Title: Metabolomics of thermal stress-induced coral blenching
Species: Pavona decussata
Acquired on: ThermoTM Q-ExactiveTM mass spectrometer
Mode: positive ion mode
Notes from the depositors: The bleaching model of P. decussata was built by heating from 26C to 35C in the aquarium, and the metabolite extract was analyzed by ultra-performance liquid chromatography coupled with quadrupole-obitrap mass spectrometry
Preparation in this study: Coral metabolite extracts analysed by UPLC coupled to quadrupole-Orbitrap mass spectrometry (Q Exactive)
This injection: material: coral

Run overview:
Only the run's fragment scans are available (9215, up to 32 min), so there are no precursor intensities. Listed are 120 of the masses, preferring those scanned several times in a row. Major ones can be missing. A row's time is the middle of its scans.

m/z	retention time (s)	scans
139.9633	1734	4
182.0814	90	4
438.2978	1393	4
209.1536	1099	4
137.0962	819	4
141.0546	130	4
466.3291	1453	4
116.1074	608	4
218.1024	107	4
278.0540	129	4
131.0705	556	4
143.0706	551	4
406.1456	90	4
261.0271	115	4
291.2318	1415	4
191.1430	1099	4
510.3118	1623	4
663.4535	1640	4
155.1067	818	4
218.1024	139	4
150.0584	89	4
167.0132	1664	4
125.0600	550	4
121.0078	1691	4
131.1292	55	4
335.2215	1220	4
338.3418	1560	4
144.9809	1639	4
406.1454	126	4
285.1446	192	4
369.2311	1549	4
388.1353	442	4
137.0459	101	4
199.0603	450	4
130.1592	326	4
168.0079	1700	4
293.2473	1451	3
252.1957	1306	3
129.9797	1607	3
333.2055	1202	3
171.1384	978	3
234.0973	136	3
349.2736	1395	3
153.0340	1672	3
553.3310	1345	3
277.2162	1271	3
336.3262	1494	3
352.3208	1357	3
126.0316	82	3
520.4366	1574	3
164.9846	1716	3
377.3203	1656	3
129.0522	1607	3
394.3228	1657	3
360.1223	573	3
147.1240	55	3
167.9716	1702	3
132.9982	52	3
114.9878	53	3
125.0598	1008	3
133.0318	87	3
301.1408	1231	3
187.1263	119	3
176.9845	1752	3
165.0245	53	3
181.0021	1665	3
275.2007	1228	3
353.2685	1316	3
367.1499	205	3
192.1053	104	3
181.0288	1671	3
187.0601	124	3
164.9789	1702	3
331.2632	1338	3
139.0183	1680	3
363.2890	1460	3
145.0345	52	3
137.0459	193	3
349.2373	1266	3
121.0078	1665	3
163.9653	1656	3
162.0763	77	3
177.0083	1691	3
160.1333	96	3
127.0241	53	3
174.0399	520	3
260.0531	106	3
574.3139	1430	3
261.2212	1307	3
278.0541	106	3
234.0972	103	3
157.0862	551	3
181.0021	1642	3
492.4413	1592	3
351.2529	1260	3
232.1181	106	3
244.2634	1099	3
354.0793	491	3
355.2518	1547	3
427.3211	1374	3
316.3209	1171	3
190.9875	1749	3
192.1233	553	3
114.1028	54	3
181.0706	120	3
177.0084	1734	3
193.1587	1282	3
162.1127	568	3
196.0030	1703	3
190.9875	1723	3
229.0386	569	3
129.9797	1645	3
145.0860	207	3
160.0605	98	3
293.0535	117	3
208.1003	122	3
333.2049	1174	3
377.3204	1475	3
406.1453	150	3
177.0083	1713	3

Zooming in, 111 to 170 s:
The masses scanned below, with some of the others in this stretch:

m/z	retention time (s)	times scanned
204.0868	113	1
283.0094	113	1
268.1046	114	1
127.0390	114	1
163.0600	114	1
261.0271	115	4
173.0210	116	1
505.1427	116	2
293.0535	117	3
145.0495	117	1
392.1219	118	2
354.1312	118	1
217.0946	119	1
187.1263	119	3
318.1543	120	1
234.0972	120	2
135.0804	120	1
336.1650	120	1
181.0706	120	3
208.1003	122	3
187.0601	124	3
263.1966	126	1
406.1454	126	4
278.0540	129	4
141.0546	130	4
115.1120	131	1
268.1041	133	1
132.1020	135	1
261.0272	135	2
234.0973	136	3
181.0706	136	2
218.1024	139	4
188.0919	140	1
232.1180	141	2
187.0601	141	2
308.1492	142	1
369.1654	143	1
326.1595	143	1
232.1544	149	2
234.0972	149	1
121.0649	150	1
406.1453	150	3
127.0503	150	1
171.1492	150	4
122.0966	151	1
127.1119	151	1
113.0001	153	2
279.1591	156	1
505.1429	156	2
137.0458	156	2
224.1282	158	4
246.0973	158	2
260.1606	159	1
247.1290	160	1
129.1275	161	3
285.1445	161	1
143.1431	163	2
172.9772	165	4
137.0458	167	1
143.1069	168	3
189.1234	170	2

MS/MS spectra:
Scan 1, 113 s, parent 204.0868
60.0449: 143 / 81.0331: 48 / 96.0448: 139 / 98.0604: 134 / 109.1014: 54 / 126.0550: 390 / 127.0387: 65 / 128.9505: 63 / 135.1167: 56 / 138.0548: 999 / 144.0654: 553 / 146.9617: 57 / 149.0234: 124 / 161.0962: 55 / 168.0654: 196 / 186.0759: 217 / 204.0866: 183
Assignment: The ion is C8H14NO5+. Estimated probability 1.00.
Assigned peaks: 204.0866 = C8H14NO5+ (precursor); 186.0759 = C8H12NO4+ (loss of H2O); 168.0654 = C8H10NO3+ (loss of 2 H2O); 144.0654 = C6H10NO3+ (loss of C2H4O2); 138.0548 = C7H8NO2+; 127.0387 = C6H7O3+ (loss of C2H7NO2); 126.0550 = C6H8NO2+ (loss of C2H6O3); 98.0604 = C5H8NO+; 96.0448 = C5H6NO+; 81.0331 = C5H5O+; 60.0449 = C2H6NO+

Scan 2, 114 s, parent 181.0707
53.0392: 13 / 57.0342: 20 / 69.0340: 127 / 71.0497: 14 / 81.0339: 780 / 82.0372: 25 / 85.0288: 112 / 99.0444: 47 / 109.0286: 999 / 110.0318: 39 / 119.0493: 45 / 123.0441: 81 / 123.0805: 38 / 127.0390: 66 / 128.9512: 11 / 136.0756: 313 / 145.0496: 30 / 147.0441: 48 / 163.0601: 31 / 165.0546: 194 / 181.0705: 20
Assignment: The ion is C6H13O6+. Estimated probability 1.00. Class: Organooxygen compounds.
Assigned peaks: 181.0705 = C6H13O6+ (precursor); 127.0390 = C6H7O3+ (loss of 3 H2O); 109.0286 = C6H5O2+; 99.0444 = C5H7O2+; 85.0288 = C4H5O2+; 81.0339 = C5H5O+; 69.0340 = C4H5O+

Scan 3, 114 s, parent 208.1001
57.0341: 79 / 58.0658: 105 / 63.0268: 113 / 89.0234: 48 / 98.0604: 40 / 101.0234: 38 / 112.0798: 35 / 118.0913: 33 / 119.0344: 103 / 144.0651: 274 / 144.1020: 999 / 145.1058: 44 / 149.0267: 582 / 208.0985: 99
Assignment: Best ion formula, uncertain: C8H18NO3S+. Estimated probability 0.75.
Assigned peaks: 208.0985 = C8H18NO3S+ (precursor); 149.0267 = C5H9O3S+ (loss of C3H9N); 144.1020 = C7H14NO2+ (loss of CH4OS); 144.0651 = C6H10NO3+; 98.0604 = C5H8NO+; 89.0234 = C3H5O3+; 63.0268 = C2H7S+; 58.0658 = C3H8N+; 57.0341 = C3H5O+

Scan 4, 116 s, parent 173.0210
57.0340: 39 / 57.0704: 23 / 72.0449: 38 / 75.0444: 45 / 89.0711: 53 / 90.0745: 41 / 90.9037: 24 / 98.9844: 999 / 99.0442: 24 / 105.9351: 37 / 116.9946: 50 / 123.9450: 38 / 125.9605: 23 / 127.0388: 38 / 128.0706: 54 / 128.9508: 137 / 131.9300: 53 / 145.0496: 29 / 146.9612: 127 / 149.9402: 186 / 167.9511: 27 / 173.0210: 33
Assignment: Likely formula C3H9O6P ([M+H]+, ion C3H10O6P+). Estimated probability 0.96.
Assigned peaks: 173.0210 = C3H10O6P+ (precursor); 116.9946 = H6O5P+ (loss of C3H4O); 98.9844 = H4O4P+ (loss of C3H6O2); 75.0444 = C3H7O2+ (loss of H3PO4)
Structure candidates for C3H9O6P [M+H]+, most likely first: Glycerol 3-phosphate, O=P(O)(O)OCC(O)CO, p=0.35; Glycerol 2-phosphate, O=P(O)(O)OC(CO)CO, p=0.17; 1,2-dihydroxypropyl dihydrogen phosphate, CC(O)C(O)OP(=O)(O)O, p=0.04; 1,1-dihydroxypropan-2-yl dihydrogen phosphate, CC(OP(=O)(O)O)C(O)O, p=0.04; none of these, p=0.40

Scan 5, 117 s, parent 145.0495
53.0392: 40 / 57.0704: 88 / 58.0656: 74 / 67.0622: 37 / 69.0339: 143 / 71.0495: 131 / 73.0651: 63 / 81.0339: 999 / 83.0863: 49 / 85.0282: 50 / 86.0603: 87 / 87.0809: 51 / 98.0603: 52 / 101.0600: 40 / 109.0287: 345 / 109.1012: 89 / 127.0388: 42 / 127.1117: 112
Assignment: The ion is C6H9O4+. Estimated probability 1.00.
Assigned peaks: 127.0388 = C6H7O3+ (loss of H2O); 109.0287 = C6H5O2+ (loss of 2 H2O); 101.0600 = C5H9O2+ (loss of CO2); 85.0282 = C4H5O2+ (loss of C2H4O2); 81.0339 = C5H5O+ (loss of CH2O2 + H2O); 73.0651 = C4H9O+ (loss of C2O3); 71.0495 = C4H7O+ (loss of C2H2O3); 69.0339 = C4H5O+ (loss of C2H4O3); 57.0704 = C4H9+ (loss of C2O4); 53.0392 = C4H5+ (loss of C2H4O4)

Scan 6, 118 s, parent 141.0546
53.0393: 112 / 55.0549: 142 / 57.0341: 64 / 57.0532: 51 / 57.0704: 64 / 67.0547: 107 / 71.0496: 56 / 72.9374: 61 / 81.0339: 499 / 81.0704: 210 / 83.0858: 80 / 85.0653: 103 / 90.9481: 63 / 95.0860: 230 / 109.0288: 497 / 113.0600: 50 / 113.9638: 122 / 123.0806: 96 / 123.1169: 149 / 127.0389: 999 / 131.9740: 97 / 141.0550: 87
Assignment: The ion is C7H9O3+. Estimated probability 1.00.
Assigned peaks: 141.0550 = C7H9O3+ (precursor); 127.0389 = C6H7O3+ (loss of CH2); 113.0600 = C6H9O2+ (loss of CO); 109.0288 = C6H5O2+ (loss of CH4O); 85.0653 = C5H9O+ (loss of C2O2); 81.0339 = C5H5O+ (loss of C2H4O2); 71.0496 = C4H7O+ (loss of C3H2O2); 67.0547 = C5H7+ (loss of C2H2O3); 57.0704 = C4H9+ (loss of C3O3); 57.0341 = C3H5O+ (loss of C4H4O2); 55.0549 = C4H7+ (loss of C3H2O3); 53.0393 = C4H5+ (loss of C3H4O3)
Structure candidates for C7H8O3 [M+H]+, most likely first: COCc1ccc(C=O)o1, p=0.03; methyl 2-oxabicyclo[3.1.0]hex-3-ene-4-carboxylate, COC(=O)C1=COC2CC12, p=0.03; methyl 2-methyl-3-oxocyclobutene-1-carboxylate, COC(=O)C1=C(C)C(=O)C1, p=0.03; methyl 5-oxocyclopentene-1-carboxylate, COC(=O)C1=CCCC1=O, p=0.03; none of these, p=0.88

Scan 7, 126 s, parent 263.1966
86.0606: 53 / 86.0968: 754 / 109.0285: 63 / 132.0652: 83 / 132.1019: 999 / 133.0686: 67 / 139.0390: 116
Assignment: The ion is C12H27N2O4+. Estimated probability 1.00.
Assigned peaks: 139.0390 = C7H7O3+; 132.1019 = C6H14NO2+; 132.0652 = C5H10NO3+; 109.0285 = C6H5O2+; 86.0968 = C5H12N+; 86.0606 = C4H8NO+

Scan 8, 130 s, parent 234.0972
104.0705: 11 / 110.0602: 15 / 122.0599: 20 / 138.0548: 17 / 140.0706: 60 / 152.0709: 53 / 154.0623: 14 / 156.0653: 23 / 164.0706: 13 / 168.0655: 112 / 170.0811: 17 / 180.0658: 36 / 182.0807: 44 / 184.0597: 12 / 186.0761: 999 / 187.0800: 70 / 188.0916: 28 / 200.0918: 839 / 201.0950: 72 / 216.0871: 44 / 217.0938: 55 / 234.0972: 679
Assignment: Likely formula C9H15NO6 ([M+H]+, ion C9H16NO6+). Estimated probability 0.76.
Assigned peaks: 234.0972 = C9H16NO6+ (precursor); 216.0871 = C9H14NO5+ (loss of H2O); 186.0761 = C8H12NO4+ (loss of CH4O2); 168.0655 = C8H10NO3+; 152.0709 = C8H10NO2+; 140.0706 = C7H10NO2+ (loss of C2H6O4)

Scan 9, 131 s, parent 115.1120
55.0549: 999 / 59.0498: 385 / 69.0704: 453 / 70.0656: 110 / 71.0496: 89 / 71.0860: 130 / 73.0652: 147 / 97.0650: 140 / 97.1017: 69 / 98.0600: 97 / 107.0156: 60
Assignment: C7H15O+ fits the precursor's mass; [M+H]+ of C7H14O. Structure not assigned.
Assigned peaks: 97.1017 = C7H13+ (loss of H2O); 73.0652 = C4H9O+ (loss of C3H6); 71.0860 = C5H11+ (loss of C2H4O); 71.0496 = C4H7O+ (loss of C3H8); 69.0704 = C5H9+ (loss of C2H6O); 59.0498 = C3H7O+ (loss of C4H8); 55.0549 = C4H7+ (loss of C3H8O)

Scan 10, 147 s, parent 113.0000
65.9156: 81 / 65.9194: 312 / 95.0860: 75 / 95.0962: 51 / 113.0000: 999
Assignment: Best ion formula, uncertain: CH6O4P+.

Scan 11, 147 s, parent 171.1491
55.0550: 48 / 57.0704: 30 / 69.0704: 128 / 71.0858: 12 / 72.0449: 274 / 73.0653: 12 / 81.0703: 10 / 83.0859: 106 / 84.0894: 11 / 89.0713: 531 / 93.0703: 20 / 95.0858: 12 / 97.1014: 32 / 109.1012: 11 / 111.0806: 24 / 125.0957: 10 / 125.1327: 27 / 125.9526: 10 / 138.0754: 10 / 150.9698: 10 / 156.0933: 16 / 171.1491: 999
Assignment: Tentatively 3-Cyclohexyl-1,1-dimethylurea, CN(C)C(=O)NC1CCCCC1 (C9H18N2O, [M+H]+). Estimated probability 0.61.
Assigned peaks: 171.1491 = C9H19N2O+ (precursor); 111.0806 = C7H11O+ (loss of C2H8N2); 97.1014 = C7H13+ (loss of C2H6N2O); 89.0713 = C3H9N2O+ (loss of C6H10); 83.0859 = C6H11+ (loss of C3H8N2O); 72.0449 = C3H6NO+ (loss of C6H13N); 69.0704 = C5H9+; 57.0704 = C4H9+; 55.0550 = C4H7+
Structure candidates for C9H18N2O [M+H]+, most likely first: 3-Cyclohexyl-1,1-dimethylurea, CN(C)C(=O)NC1CCCCC1, p=0.61; none of these, p=0.39

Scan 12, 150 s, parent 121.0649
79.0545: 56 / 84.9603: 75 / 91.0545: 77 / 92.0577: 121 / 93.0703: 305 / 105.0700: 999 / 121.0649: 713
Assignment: The ion is C8H9O+.

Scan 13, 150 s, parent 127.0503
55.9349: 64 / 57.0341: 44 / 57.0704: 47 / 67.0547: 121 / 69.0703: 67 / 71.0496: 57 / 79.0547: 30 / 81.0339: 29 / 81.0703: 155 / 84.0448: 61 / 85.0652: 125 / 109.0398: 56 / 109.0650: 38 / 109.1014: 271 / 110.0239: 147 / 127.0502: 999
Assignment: Likely formula C5H6N2O2 ([M+H]+, ion C5H7N2O2+).

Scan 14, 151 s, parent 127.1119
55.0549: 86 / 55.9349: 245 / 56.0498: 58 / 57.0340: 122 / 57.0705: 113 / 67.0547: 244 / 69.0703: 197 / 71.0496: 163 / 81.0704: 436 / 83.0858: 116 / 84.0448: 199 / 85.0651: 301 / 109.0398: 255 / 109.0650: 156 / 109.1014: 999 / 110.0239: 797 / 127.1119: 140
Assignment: Likely formula C8H14O ([M+H]+, ion C8H15O+). Estimated probability 0.81.
Assigned peaks: 127.1119 = C8H15O+ (precursor); 109.1014 = C8H13+ (loss of H2O); 85.0651 = C5H9O+ (loss of C3H6); 83.0858 = C6H11+ (loss of C2H4O); 81.0704 = C6H9+ (loss of C2H6O); 71.0496 = C4H7O+ (loss of C4H8); 69.0703 = C5H9+ (loss of C3H6O); 67.0547 = C5H7+ (loss of C3H8O); 57.0705 = C4H9+ (loss of C4H6O); 57.0340 = C3H5O+ (loss of C5H10); 55.0549 = C4H7+ (loss of C4H8O)
Structure candidates for C8H14O [M+H]+, most likely first: Oct-1-en-3-one, C=CC(=O)CCCCC, p=0.34; 2-methylhept-4-enal, CCC=CCC(C)C=O, p=0.14; 5-Octenal, CCC=CCCCC=O, p=0.11; 6-methylhept-5-enal, CC(C)=CCCCC=O, p=0.06; 2,5-dimethylhex-4-enal, CC(C)=CCC(C)C=O, p=0.05; none of these, p=0.30

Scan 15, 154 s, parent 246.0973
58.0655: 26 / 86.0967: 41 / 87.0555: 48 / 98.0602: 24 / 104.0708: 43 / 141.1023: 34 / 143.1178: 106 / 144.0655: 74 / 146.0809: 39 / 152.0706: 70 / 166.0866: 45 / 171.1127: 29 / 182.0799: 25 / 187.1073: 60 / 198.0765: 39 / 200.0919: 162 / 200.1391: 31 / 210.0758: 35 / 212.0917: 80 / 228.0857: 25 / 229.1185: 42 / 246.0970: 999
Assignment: Best ion formula, uncertain: C10H16NO6+. Estimated probability 0.69.
Assigned peaks: 246.0970 = C10H16NO6+ (precursor); 210.0758 = C10H12NO4+ (loss of 2 H2O); 200.0919 = C9H14NO4+ (loss of CH2O2); 198.0765 = C9H12NO4+ (loss of CH4O2); 166.0866 = C9H12NO2+ (loss of CH4O4); 152.0706 = C8H10NO2+ (loss of C2H6O4); 146.0809 = C6H12NO3+; 144.0655 = C6H10NO3+; 104.0708 = C4H10NO2+; 98.0602 = C5H8NO+; 86.0967 = C5H12N+; 58.0655 = C3H8N+

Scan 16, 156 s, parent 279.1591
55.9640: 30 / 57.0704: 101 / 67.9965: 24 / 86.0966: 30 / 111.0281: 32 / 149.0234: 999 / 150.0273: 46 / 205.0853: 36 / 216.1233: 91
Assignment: Likely formula C16H22O4 ([M+H]+, ion C16H23O4+). Estimated probability 0.98. Class: Benzene and substituted derivatives.
Assigned peaks: 149.0234 = C8H5O3+; 57.0704 = C4H9+

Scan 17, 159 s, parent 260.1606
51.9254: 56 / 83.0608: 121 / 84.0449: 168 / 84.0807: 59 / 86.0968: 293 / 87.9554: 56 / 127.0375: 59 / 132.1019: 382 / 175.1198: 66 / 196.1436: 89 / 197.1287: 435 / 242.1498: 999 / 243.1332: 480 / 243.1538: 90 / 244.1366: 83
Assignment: Likely formula C11H21N3O4 ([M+H]+, ion C11H22N3O4+). Estimated probability 0.97.
Assigned peaks: 242.1498 = C11H20N3O3+ (loss of H2O); 197.1287 = C10H17N2O2+ (loss of CH5NO2); 132.1019 = C6H14NO2+; 86.0968 = C5H12N+; 84.0807 = C5H10N+; 84.0449 = C4H6NO+; 83.0608 = C4H7N2+
Structure candidates for C11H21N3O4 [M+H]+, most likely first: Gln-Ile, CCC(C)C(NC(=O)C(N)CCC(N)=O)C(=O)O, p=0.10; Gln-Leu, CC(C)CC(NC(=O)C(N)CCC(N)=O)C(=O)O, p=0.06; none of these, p=0.84

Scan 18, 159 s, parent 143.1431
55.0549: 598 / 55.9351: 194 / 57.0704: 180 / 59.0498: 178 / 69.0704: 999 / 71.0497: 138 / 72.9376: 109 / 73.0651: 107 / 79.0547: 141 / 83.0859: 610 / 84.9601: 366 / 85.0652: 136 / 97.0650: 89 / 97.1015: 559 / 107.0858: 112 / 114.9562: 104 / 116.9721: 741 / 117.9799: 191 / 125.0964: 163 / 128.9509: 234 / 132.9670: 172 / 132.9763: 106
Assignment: Likely formula C9H18O ([M+H]+, ion C9H19O+). Estimated probability 0.97.
Assigned peaks: 97.1015 = C7H13+ (loss of C2H6O); 85.0652 = C5H9O+ (loss of C4H10); 83.0859 = C6H11+ (loss of C3H8O); 73.0651 = C4H9O+ (loss of C5H10); 71.0497 = C4H7O+ (loss of C5H12); 69.0704 = C5H9+ (loss of C4H10O); 59.0498 = C3H7O+ (loss of C6H12); 57.0704 = C4H9+ (loss of C5H10O); 55.0549 = C4H7+ (loss of C5H12O)

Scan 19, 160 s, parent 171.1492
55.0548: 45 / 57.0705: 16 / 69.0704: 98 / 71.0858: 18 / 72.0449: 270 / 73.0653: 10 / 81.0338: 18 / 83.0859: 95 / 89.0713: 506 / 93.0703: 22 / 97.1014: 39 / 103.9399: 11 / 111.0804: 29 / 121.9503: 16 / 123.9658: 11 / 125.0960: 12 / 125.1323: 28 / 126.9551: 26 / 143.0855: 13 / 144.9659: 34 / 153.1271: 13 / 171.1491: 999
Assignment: Likely formula C9H18N2O ([M+H]+, ion C9H19N2O+). Estimated probability 0.90.
Assigned peaks: 171.1491 = C9H19N2O+ (precursor); 111.0804 = C7H11O+ (loss of C2H8N2); 97.1014 = C7H13+ (loss of C2H6N2O); 93.0703 = C7H9+; 89.0713 = C3H9N2O+ (loss of C6H10); 83.0859 = C6H11+ (loss of C3H8N2O); 72.0449 = C3H6NO+ (loss of C6H13N); 69.0704 = C5H9+; 55.0548 = C4H7+
Structure candidates for C9H18N2O [M+H]+, most likely first: 3-Cyclohexyl-1,1-dimethylurea, CN(C)C(=O)NC1CCCCC1, p=0.49; none of these, p=0.51

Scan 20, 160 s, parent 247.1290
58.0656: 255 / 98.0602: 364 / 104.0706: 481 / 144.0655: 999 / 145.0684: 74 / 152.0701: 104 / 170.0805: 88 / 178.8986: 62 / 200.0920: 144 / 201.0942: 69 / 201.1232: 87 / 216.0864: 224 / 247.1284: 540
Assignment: Likely formula C10H18N2O5 ([M+H]+, ion C10H19N2O5+). Estimated probability 0.98.
Assigned peaks: 247.1284 = C10H19N2O5+ (precursor); 216.0864 = C9H14NO5+ (loss of CH5N); 201.1232 = C9H17N2O3+ (loss of CH2O2); 200.0920 = C9H14NO4+ (loss of CH5NO); 152.0701 = C8H10NO2+; 144.0655 = C6H10NO3+; 104.0706 = C4H10NO2+; 98.0602 = C5H8NO+; 58.0656 = C3H8N+
Structure candidates for C10H18N2O5 [M+H]+, most likely first: CCC(NC(=O)CCC(NC)C(=O)O)C(=O)O (in silico), p=0.14; none of these, p=0.86

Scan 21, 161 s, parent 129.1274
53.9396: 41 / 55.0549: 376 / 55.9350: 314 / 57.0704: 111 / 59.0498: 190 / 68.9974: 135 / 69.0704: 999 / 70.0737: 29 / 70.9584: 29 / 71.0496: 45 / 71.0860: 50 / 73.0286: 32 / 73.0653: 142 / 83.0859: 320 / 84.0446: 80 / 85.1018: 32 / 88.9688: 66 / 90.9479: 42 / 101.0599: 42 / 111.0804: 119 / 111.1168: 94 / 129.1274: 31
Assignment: Likely formula C8H16O ([M+H]+, ion C8H17O+). Estimated probability 0.98.
Assigned peaks: 129.1274 = C8H17O+ (precursor); 111.1168 = C8H15+ (loss of H2O); 83.0859 = C6H11+ (loss of C2H6O); 73.0653 = C4H9O+ (loss of C4H8); 71.0860 = C5H11+ (loss of C3H6O); 71.0496 = C4H7O+ (loss of C4H10); 69.0704 = C5H9+ (loss of C3H8O); 59.0498 = C3H7O+ (loss of C5H10); 57.0704 = C4H9+ (loss of C4H8O); 55.0549 = C4H7+ (loss of C4H10O)
Structure candidates for C8H16O [M+H]+, most likely first: 1-Octen-3-ol, C=CC(O)CCCCC, p=0.09; 2,5-dimethylhexanal, CC(C)CCC(C)C=O, p=0.04; 2-methylheptanal, CCCCCC(C)C=O, p=0.03; none of these, p=0.84

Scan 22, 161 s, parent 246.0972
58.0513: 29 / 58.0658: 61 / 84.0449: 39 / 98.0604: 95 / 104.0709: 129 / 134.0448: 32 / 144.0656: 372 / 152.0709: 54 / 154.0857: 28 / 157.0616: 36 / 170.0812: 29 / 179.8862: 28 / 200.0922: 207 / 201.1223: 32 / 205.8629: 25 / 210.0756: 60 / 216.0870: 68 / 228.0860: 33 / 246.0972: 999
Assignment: The ion is C10H16NO6+. Estimated probability 0.99. Class: Carboxylic acids and derivatives.
Assigned peaks: 246.0972 = C10H16NO6+ (precursor); 216.0870 = C9H14NO5+ (loss of CH2O); 200.0922 = C9H14NO4+ (loss of CH2O2); 170.0812 = C8H12NO3+ (loss of C2H4O3); 154.0857 = C8H12NO2+ (loss of C2H4O4); 152.0709 = C8H10NO2+ (loss of C2H6O4); 144.0656 = C6H10NO3+; 134.0448 = C4H8NO4+; 104.0709 = C4H10NO2+; 98.0604 = C5H8NO+; 84.0449 = C4H6NO+; 58.0658 = C3H8N+

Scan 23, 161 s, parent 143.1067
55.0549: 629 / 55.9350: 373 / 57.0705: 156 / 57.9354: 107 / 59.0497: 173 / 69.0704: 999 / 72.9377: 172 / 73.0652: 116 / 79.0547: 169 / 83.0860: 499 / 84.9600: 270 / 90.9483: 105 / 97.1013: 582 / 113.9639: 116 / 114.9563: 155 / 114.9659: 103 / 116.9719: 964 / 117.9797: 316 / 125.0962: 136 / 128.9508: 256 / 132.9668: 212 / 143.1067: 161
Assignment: Likely formula C8H14O2 ([M+H]+, ion C8H15O2+). Estimated probability 0.92.
Assigned peaks: 143.1067 = C8H15O2+ (precursor); 125.0962 = C8H13O+ (loss of H2O); 97.1013 = C7H13+ (loss of CH2O2); 83.0860 = C6H11+ (loss of C2H4O2); 79.0547 = C6H7+; 73.0652 = C4H9O+ (loss of C4H6O); 69.0704 = C5H9+ (loss of C3H6O2); 59.0497 = C3H7O+ (loss of C5H8O); 57.0705 = C4H9+ (loss of C4H6O2); 55.0549 = C4H7+ (loss of C4H8O2)

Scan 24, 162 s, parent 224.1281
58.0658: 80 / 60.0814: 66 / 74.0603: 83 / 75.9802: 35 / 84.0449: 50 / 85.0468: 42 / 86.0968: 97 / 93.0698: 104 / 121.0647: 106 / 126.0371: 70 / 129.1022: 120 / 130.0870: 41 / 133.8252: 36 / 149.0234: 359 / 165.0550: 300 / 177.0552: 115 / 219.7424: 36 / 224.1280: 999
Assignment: Best ion formula, uncertain: C12H18NO3+. The call may need more than this one scan. Estimated probability 0.84.
Assigned peaks: 224.1280 = C12H18NO3+ (precursor); 165.0550 = C9H9O3+ (loss of C3H9N); 130.0870 = C6H12NO2+ (loss of C6H6O); 121.0647 = C8H9O+; 93.0698 = C7H9+; 86.0968 = C5H12N+; 84.0449 = C4H6NO+; 74.0603 = C3H8NO+; 60.0814 = C3H10N+; 58.0658 = C3H8N+

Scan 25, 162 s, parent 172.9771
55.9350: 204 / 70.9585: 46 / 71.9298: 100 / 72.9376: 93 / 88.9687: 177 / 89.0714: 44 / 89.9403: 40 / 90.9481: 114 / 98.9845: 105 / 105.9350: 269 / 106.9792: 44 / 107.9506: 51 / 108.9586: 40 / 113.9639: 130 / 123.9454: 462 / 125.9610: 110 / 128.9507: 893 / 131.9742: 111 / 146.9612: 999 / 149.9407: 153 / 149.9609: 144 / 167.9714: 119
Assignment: Reads as inorganic or metal-containing ion. Estimated probability 0.80.

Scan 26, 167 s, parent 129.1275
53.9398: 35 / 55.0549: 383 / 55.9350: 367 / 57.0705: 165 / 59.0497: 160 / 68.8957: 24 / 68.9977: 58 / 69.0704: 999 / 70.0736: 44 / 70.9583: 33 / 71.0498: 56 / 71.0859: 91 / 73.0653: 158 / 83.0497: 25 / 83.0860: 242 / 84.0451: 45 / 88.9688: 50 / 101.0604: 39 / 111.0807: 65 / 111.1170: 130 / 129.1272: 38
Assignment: Likely formula C8H16O ([M+H]+, ion C8H17O+). Estimated probability 0.98.
Assigned peaks: 129.1272 = C8H17O+ (precursor); 111.1170 = C8H15+ (loss of H2O); 83.0860 = C6H11+ (loss of C2H6O); 73.0653 = C4H9O+ (loss of C4H8); 71.0859 = C5H11+ (loss of C3H6O); 71.0498 = C4H7O+ (loss of C4H10); 69.0704 = C5H9+ (loss of C3H8O); 59.0497 = C3H7O+ (loss of C5H10); 57.0705 = C4H9+ (loss of C4H8O); 55.0549 = C4H7+ (loss of C4H10O)
Structure candidates for C8H16O [M+H]+, most likely first: 1-Octen-3-ol, C=CC(O)CCCCC, p=0.09; 2,5-dimethylhexanal, CC(C)CCC(C)C=O, p=0.04; 2-methylheptanal, CCCCCC(C)C=O, p=0.03; none of these, p=0.84

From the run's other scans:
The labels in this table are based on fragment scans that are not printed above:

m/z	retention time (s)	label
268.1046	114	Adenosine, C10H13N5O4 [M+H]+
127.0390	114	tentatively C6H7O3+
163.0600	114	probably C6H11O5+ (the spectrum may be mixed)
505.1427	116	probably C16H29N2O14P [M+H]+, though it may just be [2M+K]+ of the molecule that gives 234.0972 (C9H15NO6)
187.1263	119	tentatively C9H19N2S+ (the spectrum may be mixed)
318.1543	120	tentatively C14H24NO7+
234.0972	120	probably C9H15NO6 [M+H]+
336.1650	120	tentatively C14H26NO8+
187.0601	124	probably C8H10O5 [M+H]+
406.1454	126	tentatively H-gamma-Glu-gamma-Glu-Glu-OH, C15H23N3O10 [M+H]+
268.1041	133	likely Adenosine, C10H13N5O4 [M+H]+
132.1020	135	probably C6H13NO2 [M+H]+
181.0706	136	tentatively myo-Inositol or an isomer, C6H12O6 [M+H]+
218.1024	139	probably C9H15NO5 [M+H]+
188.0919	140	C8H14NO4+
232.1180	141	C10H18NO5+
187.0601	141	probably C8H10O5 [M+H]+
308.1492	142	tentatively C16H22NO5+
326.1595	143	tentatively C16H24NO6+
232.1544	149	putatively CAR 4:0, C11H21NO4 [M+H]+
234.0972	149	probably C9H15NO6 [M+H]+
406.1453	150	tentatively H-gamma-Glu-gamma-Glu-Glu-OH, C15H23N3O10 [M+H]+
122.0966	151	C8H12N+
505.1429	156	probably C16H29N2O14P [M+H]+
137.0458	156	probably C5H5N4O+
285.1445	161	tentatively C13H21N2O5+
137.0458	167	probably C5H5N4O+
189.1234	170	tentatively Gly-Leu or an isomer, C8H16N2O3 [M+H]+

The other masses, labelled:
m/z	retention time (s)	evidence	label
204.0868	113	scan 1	C8H14NO5+
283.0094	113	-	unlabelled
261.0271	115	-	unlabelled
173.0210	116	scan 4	probably C3H9O6P [M+H]+
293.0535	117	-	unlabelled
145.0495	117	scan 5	C6H9O4+
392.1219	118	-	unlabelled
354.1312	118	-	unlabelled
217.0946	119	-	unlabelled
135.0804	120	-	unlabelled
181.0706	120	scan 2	C6H13O6+
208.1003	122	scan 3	tentatively C8H18NO3S+
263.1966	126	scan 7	C12H27N2O4+
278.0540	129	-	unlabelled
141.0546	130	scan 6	C7H9O3+
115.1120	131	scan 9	probably C7H14O [M+H]+
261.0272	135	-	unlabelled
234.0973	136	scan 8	probably C9H15NO6 [M+H]+
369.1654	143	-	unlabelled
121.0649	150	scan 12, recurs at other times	probably C8H9O+ (perhaps background, or a peak's tail)
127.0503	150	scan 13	probably C5H6N2O2 [M+H]+
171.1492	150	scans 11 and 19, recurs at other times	tentatively 3-Cyclohexyl-1,1-dimethylurea, C9H18N2O [M+H]+ (perhaps background, or a peak's tail)
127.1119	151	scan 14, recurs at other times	probably C8H14O [M+H]+ (perhaps background, or a peak's tail)
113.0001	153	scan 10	tentatively CH6O4P+
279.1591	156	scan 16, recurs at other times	probably C16H22O4 [M+H]+ (perhaps background, or a peak's tail)
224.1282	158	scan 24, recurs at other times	tentatively C12H18NO3+ (perhaps background, or a peak's tail)
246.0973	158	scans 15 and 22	tentatively C10H16NO6+
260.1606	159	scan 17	probably C11H21N3O4 [M+H]+
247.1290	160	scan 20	probably C10H18N2O5 [M+H]+
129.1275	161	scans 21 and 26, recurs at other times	probably C8H16O [M+H]+ (perhaps background, or a peak's tail)
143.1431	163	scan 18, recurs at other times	probably C9H18O [M+H]+ (perhaps background, or a peak's tail)
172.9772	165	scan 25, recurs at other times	probably an inorganic or metal-containing ion (perhaps background, or a peak's tail)
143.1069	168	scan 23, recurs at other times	probably C8H14O2 [M+H]+ (perhaps background, or a peak's tail)